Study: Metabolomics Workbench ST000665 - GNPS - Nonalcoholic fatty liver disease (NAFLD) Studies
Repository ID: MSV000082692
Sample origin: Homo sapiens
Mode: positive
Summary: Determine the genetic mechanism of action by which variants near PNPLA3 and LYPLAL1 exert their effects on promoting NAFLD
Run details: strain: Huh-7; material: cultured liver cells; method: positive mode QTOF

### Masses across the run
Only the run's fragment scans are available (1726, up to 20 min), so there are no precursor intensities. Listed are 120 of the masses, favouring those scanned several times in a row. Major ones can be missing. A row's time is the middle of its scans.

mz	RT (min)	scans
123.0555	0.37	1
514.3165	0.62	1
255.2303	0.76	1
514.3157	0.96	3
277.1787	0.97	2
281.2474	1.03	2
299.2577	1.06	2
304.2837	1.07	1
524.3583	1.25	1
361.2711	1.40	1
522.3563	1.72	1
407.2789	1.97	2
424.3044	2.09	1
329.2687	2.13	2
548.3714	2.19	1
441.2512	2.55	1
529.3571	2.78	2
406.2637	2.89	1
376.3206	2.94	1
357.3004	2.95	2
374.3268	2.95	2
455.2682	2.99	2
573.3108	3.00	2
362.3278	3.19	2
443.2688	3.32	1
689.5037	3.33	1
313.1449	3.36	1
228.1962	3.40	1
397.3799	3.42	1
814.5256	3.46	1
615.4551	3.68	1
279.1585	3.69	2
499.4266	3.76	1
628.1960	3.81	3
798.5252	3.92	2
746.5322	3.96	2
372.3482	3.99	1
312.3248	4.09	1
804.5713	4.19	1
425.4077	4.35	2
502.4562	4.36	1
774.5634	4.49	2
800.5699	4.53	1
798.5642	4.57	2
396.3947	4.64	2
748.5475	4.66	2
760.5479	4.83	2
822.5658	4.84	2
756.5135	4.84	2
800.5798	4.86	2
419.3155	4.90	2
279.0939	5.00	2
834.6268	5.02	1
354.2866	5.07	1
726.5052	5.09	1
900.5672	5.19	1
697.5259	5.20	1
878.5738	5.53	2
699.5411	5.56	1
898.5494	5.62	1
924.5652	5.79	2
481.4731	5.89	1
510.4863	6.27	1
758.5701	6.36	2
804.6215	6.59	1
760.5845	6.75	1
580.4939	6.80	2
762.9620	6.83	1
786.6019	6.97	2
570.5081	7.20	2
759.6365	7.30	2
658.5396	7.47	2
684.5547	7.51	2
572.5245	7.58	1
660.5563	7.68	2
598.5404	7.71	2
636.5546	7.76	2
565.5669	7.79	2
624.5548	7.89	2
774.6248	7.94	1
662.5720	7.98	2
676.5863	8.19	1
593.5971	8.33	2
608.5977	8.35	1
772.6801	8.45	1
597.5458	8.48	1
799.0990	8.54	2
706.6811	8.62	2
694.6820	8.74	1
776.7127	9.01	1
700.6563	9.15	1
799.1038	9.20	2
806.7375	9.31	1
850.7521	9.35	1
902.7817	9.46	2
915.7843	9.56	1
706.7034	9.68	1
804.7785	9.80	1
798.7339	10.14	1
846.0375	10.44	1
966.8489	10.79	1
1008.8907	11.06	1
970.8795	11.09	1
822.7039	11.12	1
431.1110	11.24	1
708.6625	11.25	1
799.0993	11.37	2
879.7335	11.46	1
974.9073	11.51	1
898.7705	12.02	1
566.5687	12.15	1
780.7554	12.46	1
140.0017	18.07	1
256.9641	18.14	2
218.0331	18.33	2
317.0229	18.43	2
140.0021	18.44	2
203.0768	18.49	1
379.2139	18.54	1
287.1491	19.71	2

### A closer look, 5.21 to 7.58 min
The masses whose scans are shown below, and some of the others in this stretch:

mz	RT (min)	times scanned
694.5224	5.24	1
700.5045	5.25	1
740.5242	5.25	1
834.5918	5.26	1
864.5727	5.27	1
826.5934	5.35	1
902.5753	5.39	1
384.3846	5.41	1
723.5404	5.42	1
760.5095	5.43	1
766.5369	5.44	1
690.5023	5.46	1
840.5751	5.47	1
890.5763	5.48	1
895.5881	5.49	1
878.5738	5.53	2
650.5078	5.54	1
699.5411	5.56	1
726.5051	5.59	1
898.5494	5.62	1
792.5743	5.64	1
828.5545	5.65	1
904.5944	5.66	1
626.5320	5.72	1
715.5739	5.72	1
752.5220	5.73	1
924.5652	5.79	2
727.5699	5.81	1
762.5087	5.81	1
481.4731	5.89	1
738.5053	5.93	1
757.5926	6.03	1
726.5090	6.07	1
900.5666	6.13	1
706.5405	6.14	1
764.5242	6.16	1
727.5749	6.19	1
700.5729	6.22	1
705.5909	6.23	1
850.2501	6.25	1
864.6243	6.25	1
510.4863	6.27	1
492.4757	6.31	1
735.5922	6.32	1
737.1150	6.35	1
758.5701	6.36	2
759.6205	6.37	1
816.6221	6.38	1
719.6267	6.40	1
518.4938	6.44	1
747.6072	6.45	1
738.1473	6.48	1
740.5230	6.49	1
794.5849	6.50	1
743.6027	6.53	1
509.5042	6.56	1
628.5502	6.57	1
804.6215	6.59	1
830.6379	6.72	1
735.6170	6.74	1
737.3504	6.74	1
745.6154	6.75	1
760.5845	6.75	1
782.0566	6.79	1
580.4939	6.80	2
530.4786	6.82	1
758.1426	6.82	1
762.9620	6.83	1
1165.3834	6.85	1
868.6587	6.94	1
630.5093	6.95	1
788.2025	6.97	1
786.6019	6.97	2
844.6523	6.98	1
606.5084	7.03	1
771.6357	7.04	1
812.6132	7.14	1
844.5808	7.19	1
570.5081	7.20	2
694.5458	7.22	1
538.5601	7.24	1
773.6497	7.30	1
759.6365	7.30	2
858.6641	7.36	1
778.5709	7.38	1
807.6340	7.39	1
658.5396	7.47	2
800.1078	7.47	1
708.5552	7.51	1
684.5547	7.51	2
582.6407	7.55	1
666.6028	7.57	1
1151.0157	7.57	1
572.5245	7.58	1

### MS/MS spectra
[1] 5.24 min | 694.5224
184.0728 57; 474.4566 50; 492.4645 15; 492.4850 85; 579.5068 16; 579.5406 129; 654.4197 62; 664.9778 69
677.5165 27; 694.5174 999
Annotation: Likely inorganic or metal-containing ion. This scan alone may not settle the call.

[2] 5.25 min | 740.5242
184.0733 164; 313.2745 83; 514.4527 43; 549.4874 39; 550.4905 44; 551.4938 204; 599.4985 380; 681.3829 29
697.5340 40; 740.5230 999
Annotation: Composition C41H75NO8P+; not identified further. Class: Glycerophospholipids.
Fragment ions: 740.5230: C41H75NO8P+ precursor; 549.4874: C35H65O4+; 313.2745: C19H37O3+; 184.0733: C5H15NO4P+

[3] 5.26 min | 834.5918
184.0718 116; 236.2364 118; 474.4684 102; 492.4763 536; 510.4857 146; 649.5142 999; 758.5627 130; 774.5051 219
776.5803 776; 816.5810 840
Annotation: C44H84NO13+; most likely C44H83NO13 as [M+H]+. No structure assigned. Class: Sphingolipids.
Fragment ions: 816.5810: C44H82NO12+; 758.5627: C38H80NO13+; 510.4857: C32H64NO3+; 492.4763: C32H62NO2+; 474.4684: C32H60NO+; 236.2364: C16H30N+

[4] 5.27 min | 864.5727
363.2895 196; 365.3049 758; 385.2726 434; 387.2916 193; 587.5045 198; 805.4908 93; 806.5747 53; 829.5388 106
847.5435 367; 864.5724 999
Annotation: Tentative composition C48H83NO10P+.
Fragment ions: 864.5724: C48H83NO10P+ precursor; 829.5388: C48H78O9P+; 587.5045: C38H67O4+; 387.2916: C25H39O3+; 365.3049: C23H41O3+; 363.2895: C23H39O3+

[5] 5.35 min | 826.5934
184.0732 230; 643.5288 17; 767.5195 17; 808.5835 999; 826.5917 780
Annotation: C46H85NO9P+; most likely C46H84NO9P as [M+H]+. No structure assigned. This scan alone may not settle the call.
Fragment ions: 826.5917: C46H85NO9P+ precursor; 808.5835: C46H83NO8P+; 184.0732: C5H15NO4P+

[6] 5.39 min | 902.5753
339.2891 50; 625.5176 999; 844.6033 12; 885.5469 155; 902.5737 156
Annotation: C47H85NO13P+; most likely C47H81O13P as [M+NH4]+. No structure assigned. Class: Glycerophospholipids.
Fragment ions: 902.5737: C47H85NO13P+ precursor; 885.5469: C47H82O13P+; 339.2891: C21H39O3+

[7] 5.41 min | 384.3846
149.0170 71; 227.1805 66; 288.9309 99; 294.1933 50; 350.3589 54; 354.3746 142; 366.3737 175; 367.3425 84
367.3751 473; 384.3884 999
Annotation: Mass differences fit H2O to 366.3737, CH2O to 354.3746.

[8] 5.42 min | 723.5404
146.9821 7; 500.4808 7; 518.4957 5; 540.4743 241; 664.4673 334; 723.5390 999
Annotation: A weak lead: SM 34:2;O2, C39H77N2O6P, [M+Na]+.
Fragment ions: 723.5390: C39H77N2NaO6P+ precursor; 664.4673: C36H68NNaO6P+; 540.4743: C34H63NNaO2+

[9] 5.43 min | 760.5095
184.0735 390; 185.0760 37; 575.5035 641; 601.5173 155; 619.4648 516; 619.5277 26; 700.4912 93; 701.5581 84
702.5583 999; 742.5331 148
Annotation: Lipid: PS 34:2 (C40H74NO10P, [M+H]+). Only the total of carbons and double bonds is known.
Fragment ions: 700.4912: C38H71NO8P+; 601.5173: C39H69O4+; 575.5035: C37H67O4+

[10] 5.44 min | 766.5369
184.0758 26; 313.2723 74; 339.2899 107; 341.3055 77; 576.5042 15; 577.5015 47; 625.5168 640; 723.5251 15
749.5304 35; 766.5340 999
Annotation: Level 3: PE 38:5 | C43H76NO8P | [M+H]+. Only the total of carbons and double bonds is known.
Fragment ions: 766.5340: C43H77NO8P+ precursor; 341.3055: C21H41O3+; 339.2899: C21H39O3+; 313.2723: C19H37O3+

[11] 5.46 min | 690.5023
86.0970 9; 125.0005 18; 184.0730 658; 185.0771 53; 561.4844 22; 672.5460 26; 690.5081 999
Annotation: PC 29:1, C37H72NO8P, [M+H]+; phosphatidylcholine by its class-specific fragments.
Fragment ions: 690.5081: C37H73NO8P+ precursor; 184.0730: C5H15NO4P+

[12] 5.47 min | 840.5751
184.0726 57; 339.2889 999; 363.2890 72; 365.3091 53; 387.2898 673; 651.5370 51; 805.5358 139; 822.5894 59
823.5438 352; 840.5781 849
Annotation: C46H83NO10P+; most likely C46H79O10P as [M+NH4]+. No structure assigned. Class: Glycerophospholipids.
Fragment ions: 840.5781: C46H83NO10P+ precursor; 805.5358: C46H78O9P+; 387.2898: C25H39O3+; 363.2890: C23H39O3+; 339.2889: C21H39O3+; 184.0726: C5H15NO4P+

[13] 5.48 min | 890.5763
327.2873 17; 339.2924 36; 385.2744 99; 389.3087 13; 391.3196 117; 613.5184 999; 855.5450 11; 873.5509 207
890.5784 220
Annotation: phosphatidylinositol; PI 37:4; C46H81O13P; [M+NH4]+.
Fragment ions: 890.5784: C46H85NO13P+ precursor; 873.5509: C46H82O13P+; 613.5184: C40H69O4+; 391.3196: C25H43O3+

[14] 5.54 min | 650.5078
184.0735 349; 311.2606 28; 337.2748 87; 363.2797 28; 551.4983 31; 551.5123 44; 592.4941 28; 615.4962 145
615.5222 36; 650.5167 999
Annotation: A weak lead: PC O-27:0, C35H72NO7P, [M+H]+. This scan alone may not settle the call.
Fragment ions: 650.5167: C35H73NO7P+ precursor; 337.2748: C21H37O3+; 184.0735: C5H15NO4P+

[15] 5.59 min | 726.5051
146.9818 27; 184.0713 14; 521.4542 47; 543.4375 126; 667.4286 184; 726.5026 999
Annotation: Lipid PC 30:1 (C38H74NO8P, [M+Na]+); chains and positions are not fixed.
Fragment ions: 726.5026: C38H74NNaO8P+ precursor; 667.4286: C35H65NaO8P+; 543.4375: C33H60NaO4+; 146.9818: C2H5NaO4P+

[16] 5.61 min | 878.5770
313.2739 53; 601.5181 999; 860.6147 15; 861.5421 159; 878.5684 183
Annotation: C45H85NO13P+; most likely C45H81O13P as [M+NH4]+. No structure assigned. Class: Glycerophospholipids.
Fragment ions: 878.5684: C45H85NO13P+ precursor; 601.5181: C39H69O4+; 313.2739: C19H37O3+

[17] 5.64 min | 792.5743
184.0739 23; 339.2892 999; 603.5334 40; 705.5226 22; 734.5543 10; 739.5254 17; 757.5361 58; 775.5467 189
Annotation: C42H83NO10P+; most likely C42H79O10P as [M+NH4]+. No structure assigned. Class: Glycerophospholipids.
Fragment ions: 775.5467: C42H80O10P+; 757.5361: C42H78O9P+; 603.5334: C39H71O4+; 339.2892: C21H39O3+

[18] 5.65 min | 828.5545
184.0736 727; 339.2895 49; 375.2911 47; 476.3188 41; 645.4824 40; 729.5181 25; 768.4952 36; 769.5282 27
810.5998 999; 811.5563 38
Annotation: PC 40:9, C48H78NO8P, [M+H]+; phosphatidylcholine by its class-specific fragments.
Fragment ions: 476.3188: C31H42NO3+; 375.2911: C24H39O3+; 339.2895: C21H39O3+; 184.0736: C5H15NO4P+

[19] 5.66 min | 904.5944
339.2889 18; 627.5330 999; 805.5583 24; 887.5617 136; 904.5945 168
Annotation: C47H87NO13P+; most likely C47H83O13P as [M+NH4]+. No structure assigned. Class: Glycerophospholipids.
Fragment ions: 904.5945: C47H87NO13P+ precursor; 887.5617: C47H84O13P+; 627.5330: C41H71O4+

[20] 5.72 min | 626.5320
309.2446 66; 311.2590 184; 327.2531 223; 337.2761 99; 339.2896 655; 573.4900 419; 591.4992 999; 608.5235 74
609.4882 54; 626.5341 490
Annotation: C37H72NO6+; most likely C37H68O6 as [M+NH4]+. No structure assigned.
Fragment ions: 626.5341: C37H72NO6+ precursor; 608.5235: C37H70NO5+; 591.4992: C37H67O5+; 573.4900: C37H65O4+; 339.2896: C21H39O3+; 337.2761: C21H37O3+; 327.2531: C19H35O4+; 311.2590: C19H35O3+; 309.2446: C19H33O3+

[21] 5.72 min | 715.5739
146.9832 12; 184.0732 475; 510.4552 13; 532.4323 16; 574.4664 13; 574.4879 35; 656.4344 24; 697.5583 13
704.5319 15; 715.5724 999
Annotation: Likely the lipid SM 35:2;O2 (C40H79N2O6P, [M+H]+).
Fragment ions: 715.5724: C40H80N2O6P+ precursor; 184.0732: C5H15NO4P+

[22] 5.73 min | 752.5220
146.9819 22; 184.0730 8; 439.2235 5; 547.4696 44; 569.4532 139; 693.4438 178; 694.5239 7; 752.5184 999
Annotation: C40H76NNaO8P+; most likely C40H76NO8P as [M+Na]+. No structure assigned.
Fragment ions: 752.5184: C40H76NNaO8P+ precursor; 693.4438: C37H67NaO8P+; 146.9819: C2H5NaO4P+

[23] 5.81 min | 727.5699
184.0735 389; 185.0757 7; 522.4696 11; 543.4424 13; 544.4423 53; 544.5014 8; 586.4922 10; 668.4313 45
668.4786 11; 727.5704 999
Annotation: Fragments are those of a sphingomyelin. Mass fits SM 36:3;O2, C41H79N2O6P, as [M+H]+.
Fragment ions: 727.5704: C41H80N2O6P+ precursor; 184.0735: C5H15NO4P+

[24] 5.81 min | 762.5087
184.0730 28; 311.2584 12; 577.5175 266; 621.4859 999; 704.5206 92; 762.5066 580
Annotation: PE 38:7, C43H72NO8P, [M+H]+; phosphatidylethanolamine by its class-specific fragments.
Fragment ions: 762.5066: C43H73NO8P+ precursor; 577.5175: C37H69O4+

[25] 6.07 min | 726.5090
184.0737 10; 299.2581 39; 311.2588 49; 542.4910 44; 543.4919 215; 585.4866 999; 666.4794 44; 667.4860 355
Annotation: Fragments are those of a phosphatidylethanolamine. Mass fits PE 35:4, C40H72NO8P, as [M+H]+. Sum composition; the individual chains are not resolved.
Fragment ions: 585.4866: C38H65O4+; 543.4919: C33H68O3P+; 311.2588: C19H35O3+

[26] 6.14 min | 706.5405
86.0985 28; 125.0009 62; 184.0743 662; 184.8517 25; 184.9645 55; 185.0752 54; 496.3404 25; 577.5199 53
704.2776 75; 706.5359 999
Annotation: PC 30:0, C38H76NO8P, [M+H]+; phosphatidylcholine by its class-specific fragments.
Fragment ions: 706.5359: C38H77NO8P+ precursor; 577.5199: C37H69O4+; 184.0743: C5H15NO4P+; 125.0009: C2H6O4P+

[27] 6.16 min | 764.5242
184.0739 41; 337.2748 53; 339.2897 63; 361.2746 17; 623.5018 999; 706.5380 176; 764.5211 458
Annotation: [M+H]+ of PE 38:6, C43H74NO8P (rule-based lipid annotation).
Fragment ions: 764.5211: C43H75NO8P+ precursor; 339.2897: C21H39O3+; 337.2748: C21H37O3+

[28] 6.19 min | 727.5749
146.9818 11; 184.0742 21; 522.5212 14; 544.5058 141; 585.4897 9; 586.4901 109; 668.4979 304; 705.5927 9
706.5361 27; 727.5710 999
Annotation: C39H81N2NaO6P+; most likely C39H81N2O6P as [M+Na]+. No structure assigned. Class: Sphingolipids.
Fragment ions: 727.5710: C39H81N2NaO6P+ precursor; 668.4979: C36H72NNaO6P+; 544.5058: C34H67NNaO2+

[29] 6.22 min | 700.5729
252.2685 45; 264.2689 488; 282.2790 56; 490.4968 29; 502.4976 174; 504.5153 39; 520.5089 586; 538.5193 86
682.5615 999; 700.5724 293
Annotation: hexosylceramide; HexCer 18:1;O2/16:0; C40H77NO8; [M+H]+.
Fragment ions: 700.5724: C40H78NO8+ precursor; 682.5615: C40H76NO7+; 538.5193: C34H68NO3+; 520.5089: C34H66NO2+; 502.4976: C34H64NO+; 282.2790: C18H36NO+; 264.2689: C18H34N+; 252.2685: C17H34N+

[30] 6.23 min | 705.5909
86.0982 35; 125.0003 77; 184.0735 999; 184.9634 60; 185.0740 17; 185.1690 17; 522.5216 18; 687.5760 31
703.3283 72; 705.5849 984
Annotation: Elutes with scan 28, and the two masses fit one molecule, C39H81N2O6P, as [M+Na]+ there and [M+H]+ here. [M+H]+ of SM 34:0;O2, C39H81N2O6P (rule-based lipid annotation).
Fragment ions: 705.5849: C39H82N2O6P+ precursor; 184.0735: C5H15NO4P+; 125.0003: C2H6O4P+

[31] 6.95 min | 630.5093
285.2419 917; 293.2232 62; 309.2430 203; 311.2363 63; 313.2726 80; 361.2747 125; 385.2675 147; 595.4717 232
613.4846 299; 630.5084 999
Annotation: Lipid: DG 36:6 (C39H64O5, [M+NH4]+).
Fragment ions: 630.5084: C39H68NO5+ precursor; 613.4846: C39H65O5+; 595.4717: C39H63O4+; 361.2747: C23H37O3+; 313.2726: C19H37O3+; 311.2363: C22H31O+; 309.2430: C19H33O3+; 285.2419: C17H33O3+

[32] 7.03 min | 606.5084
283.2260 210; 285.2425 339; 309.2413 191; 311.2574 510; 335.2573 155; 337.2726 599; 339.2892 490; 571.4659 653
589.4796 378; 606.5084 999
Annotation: Composition C37H68NO5+; not identified further. Class: Glycerolipids.
Fragment ions: 606.5084: C37H68NO5+ precursor; 339.2892: C21H39O3+; 337.2726: C21H37O3+; 335.2573: C21H35O3+; 311.2574: C19H35O3+; 309.2413: C19H33O3+; 285.2425: C17H33O3+; 283.2260: C17H31O3+

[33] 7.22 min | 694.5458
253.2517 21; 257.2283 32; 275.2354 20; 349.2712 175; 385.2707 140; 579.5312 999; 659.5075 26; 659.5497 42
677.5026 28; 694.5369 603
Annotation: Likely inorganic or metal-containing ion.

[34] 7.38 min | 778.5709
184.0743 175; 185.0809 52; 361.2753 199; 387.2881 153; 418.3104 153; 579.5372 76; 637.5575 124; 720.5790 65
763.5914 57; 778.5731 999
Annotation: Tentative composition C45H81NO7P+. Class: Glycerophospholipids.
Fragment ions: 778.5731: C45H81NO7P+ precursor; 637.5575: C43H73O3+; 579.5372: C37H71O4+; 387.2881: C25H39O3+; 361.2753: C23H37O3+; 185.0809: C9H13O4+; 184.0743: C5H15NO4P+

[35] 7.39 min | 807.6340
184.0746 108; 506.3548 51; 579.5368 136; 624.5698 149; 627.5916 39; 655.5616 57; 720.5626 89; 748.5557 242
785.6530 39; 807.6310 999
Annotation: Composition C45H89N2NaO6P+; not identified further. This scan alone may not settle the call.

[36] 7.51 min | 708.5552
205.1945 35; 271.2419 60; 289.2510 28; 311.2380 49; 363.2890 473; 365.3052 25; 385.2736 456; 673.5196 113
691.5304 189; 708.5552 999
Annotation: Lipid: DG 20:3_22:6 (C45H70O5, [M+NH4]+).
Fragment ions: 708.5552: C45H74NO5+ precursor; 691.5304: C45H71O5+; 673.5196: C45H69O4+; 385.2736: C25H37O3+; 365.3052: C23H41O3+; 363.2890: C23H39O3+; 311.2380: C22H31O+; 271.2419: C20H31+; 205.1945: C15H25+

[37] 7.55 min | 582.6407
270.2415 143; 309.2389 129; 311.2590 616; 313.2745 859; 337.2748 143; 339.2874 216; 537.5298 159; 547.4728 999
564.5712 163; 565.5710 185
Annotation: Not annotated.

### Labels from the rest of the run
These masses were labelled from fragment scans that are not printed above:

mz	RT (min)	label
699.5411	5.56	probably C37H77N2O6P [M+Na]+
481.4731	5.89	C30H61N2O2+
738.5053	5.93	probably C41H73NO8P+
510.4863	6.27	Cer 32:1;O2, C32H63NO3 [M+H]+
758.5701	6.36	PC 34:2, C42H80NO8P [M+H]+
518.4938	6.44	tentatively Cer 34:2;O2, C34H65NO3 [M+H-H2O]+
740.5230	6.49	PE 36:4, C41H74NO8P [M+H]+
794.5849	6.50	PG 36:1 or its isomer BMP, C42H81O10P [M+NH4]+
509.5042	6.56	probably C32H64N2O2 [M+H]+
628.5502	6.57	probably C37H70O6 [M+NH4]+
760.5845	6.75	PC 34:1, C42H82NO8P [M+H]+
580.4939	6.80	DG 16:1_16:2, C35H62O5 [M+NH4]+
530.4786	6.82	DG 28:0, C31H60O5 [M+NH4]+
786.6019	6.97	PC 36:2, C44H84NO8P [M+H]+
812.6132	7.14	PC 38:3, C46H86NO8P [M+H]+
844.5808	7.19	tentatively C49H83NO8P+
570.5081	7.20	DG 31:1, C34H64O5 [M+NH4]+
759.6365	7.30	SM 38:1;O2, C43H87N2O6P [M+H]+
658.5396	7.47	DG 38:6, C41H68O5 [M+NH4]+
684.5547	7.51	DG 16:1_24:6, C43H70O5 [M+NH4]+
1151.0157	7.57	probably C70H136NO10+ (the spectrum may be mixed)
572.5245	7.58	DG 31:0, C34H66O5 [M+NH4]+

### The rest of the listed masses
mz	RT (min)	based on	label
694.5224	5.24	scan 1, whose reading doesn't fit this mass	not assigned
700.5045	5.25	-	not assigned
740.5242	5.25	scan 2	C41H75NO8P+
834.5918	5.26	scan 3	probably C44H83NO13 [M+H]+
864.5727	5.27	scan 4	tentatively C48H83NO10P+
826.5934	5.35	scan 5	probably C46H84NO9P [M+H]+
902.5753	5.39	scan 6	probably C47H81O13P [M+NH4]+
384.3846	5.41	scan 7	not assigned
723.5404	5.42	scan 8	tentatively SM 34:2;O2, C39H77N2O6P [M+Na]+
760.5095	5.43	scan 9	PS 34:2, C40H74NO10P [M+H]+
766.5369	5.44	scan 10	PE 38:5, C43H76NO8P [M+H]+
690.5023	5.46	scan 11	PC 29:1, C37H72NO8P [M+H]+
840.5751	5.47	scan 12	probably C46H79O10P [M+NH4]+
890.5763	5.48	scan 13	PI 37:4, C46H81O13P [M+NH4]+
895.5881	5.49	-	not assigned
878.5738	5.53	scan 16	probably C45H81O13P [M+NH4]+
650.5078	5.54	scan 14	tentatively PC O-27:0, C35H72NO7P [M+H]+
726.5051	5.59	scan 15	PC 30:1, C38H74NO8P [M+Na]+
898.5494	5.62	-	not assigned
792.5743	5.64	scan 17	probably C42H79O10P [M+NH4]+
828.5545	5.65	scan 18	PC 40:9, C48H78NO8P [M+H]+
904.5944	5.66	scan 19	probably C47H83O13P [M+NH4]+
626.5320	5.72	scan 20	probably C37H68O6 [M+NH4]+
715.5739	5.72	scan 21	likely SM 35:2;O2, C40H79N2O6P [M+H]+
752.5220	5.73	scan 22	probably C40H76NO8P [M+Na]+
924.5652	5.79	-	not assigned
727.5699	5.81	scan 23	SM 36:3;O2, C41H79N2O6P [M+H]+
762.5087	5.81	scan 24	PE 38:7, C43H72NO8P [M+H]+
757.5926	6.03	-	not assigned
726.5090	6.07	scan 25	PE 35:4, C40H72NO8P [M+H]+
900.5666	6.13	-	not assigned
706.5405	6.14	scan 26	PC 30:0, C38H76NO8P [M+H]+
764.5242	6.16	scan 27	PE 38:6, C43H74NO8P [M+H]+
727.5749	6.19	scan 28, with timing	probably [M+Na]+ of the molecule that gives 705.5909 (SM 34:0;O2)
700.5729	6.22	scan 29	HexCer 18:1;O2/16:0, C40H77NO8 [M+H]+
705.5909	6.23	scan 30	SM 34:0;O2, C39H81N2O6P [M+H]+
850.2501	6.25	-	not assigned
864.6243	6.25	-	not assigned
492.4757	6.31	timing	probably [M+H-H2O]+ of the molecule that gives 510.4863 (Cer 32:1;O2)
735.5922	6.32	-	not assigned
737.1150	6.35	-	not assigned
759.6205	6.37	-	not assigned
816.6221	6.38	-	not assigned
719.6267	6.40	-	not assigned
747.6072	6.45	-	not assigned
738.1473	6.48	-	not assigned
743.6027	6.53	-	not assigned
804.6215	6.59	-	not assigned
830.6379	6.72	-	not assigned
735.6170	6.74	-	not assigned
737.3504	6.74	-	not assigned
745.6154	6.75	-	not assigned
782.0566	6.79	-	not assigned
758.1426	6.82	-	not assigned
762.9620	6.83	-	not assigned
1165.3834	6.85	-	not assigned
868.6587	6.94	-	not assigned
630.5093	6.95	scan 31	DG 36:6, C39H64O5 [M+NH4]+
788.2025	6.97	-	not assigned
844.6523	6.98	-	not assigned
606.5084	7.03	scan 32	C37H68NO5+
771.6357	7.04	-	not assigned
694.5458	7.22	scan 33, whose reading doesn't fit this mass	not assigned
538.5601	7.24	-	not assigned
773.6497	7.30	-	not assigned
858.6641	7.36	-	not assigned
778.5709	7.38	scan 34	tentatively C45H81NO7P+
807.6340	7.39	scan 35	probably C45H89N2NaO6P+
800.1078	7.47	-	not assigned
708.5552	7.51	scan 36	DG 20:3_22:6, C45H70O5 [M+NH4]+
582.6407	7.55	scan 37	not assigned
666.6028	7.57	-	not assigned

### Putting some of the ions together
- At 6.23 min, 2 masses probably come from one molecule, SM 34:0;O2 (C39H81N2O6P): 705.5909 [M+H]+ and 727.5749 [M+Na]+.
- At 6.27 min, 2 masses probably come from one molecule, Cer 32:1;O2 (C32H63NO3): 510.4863 [M+H]+ and 492.4757 [M+H-H2O]+.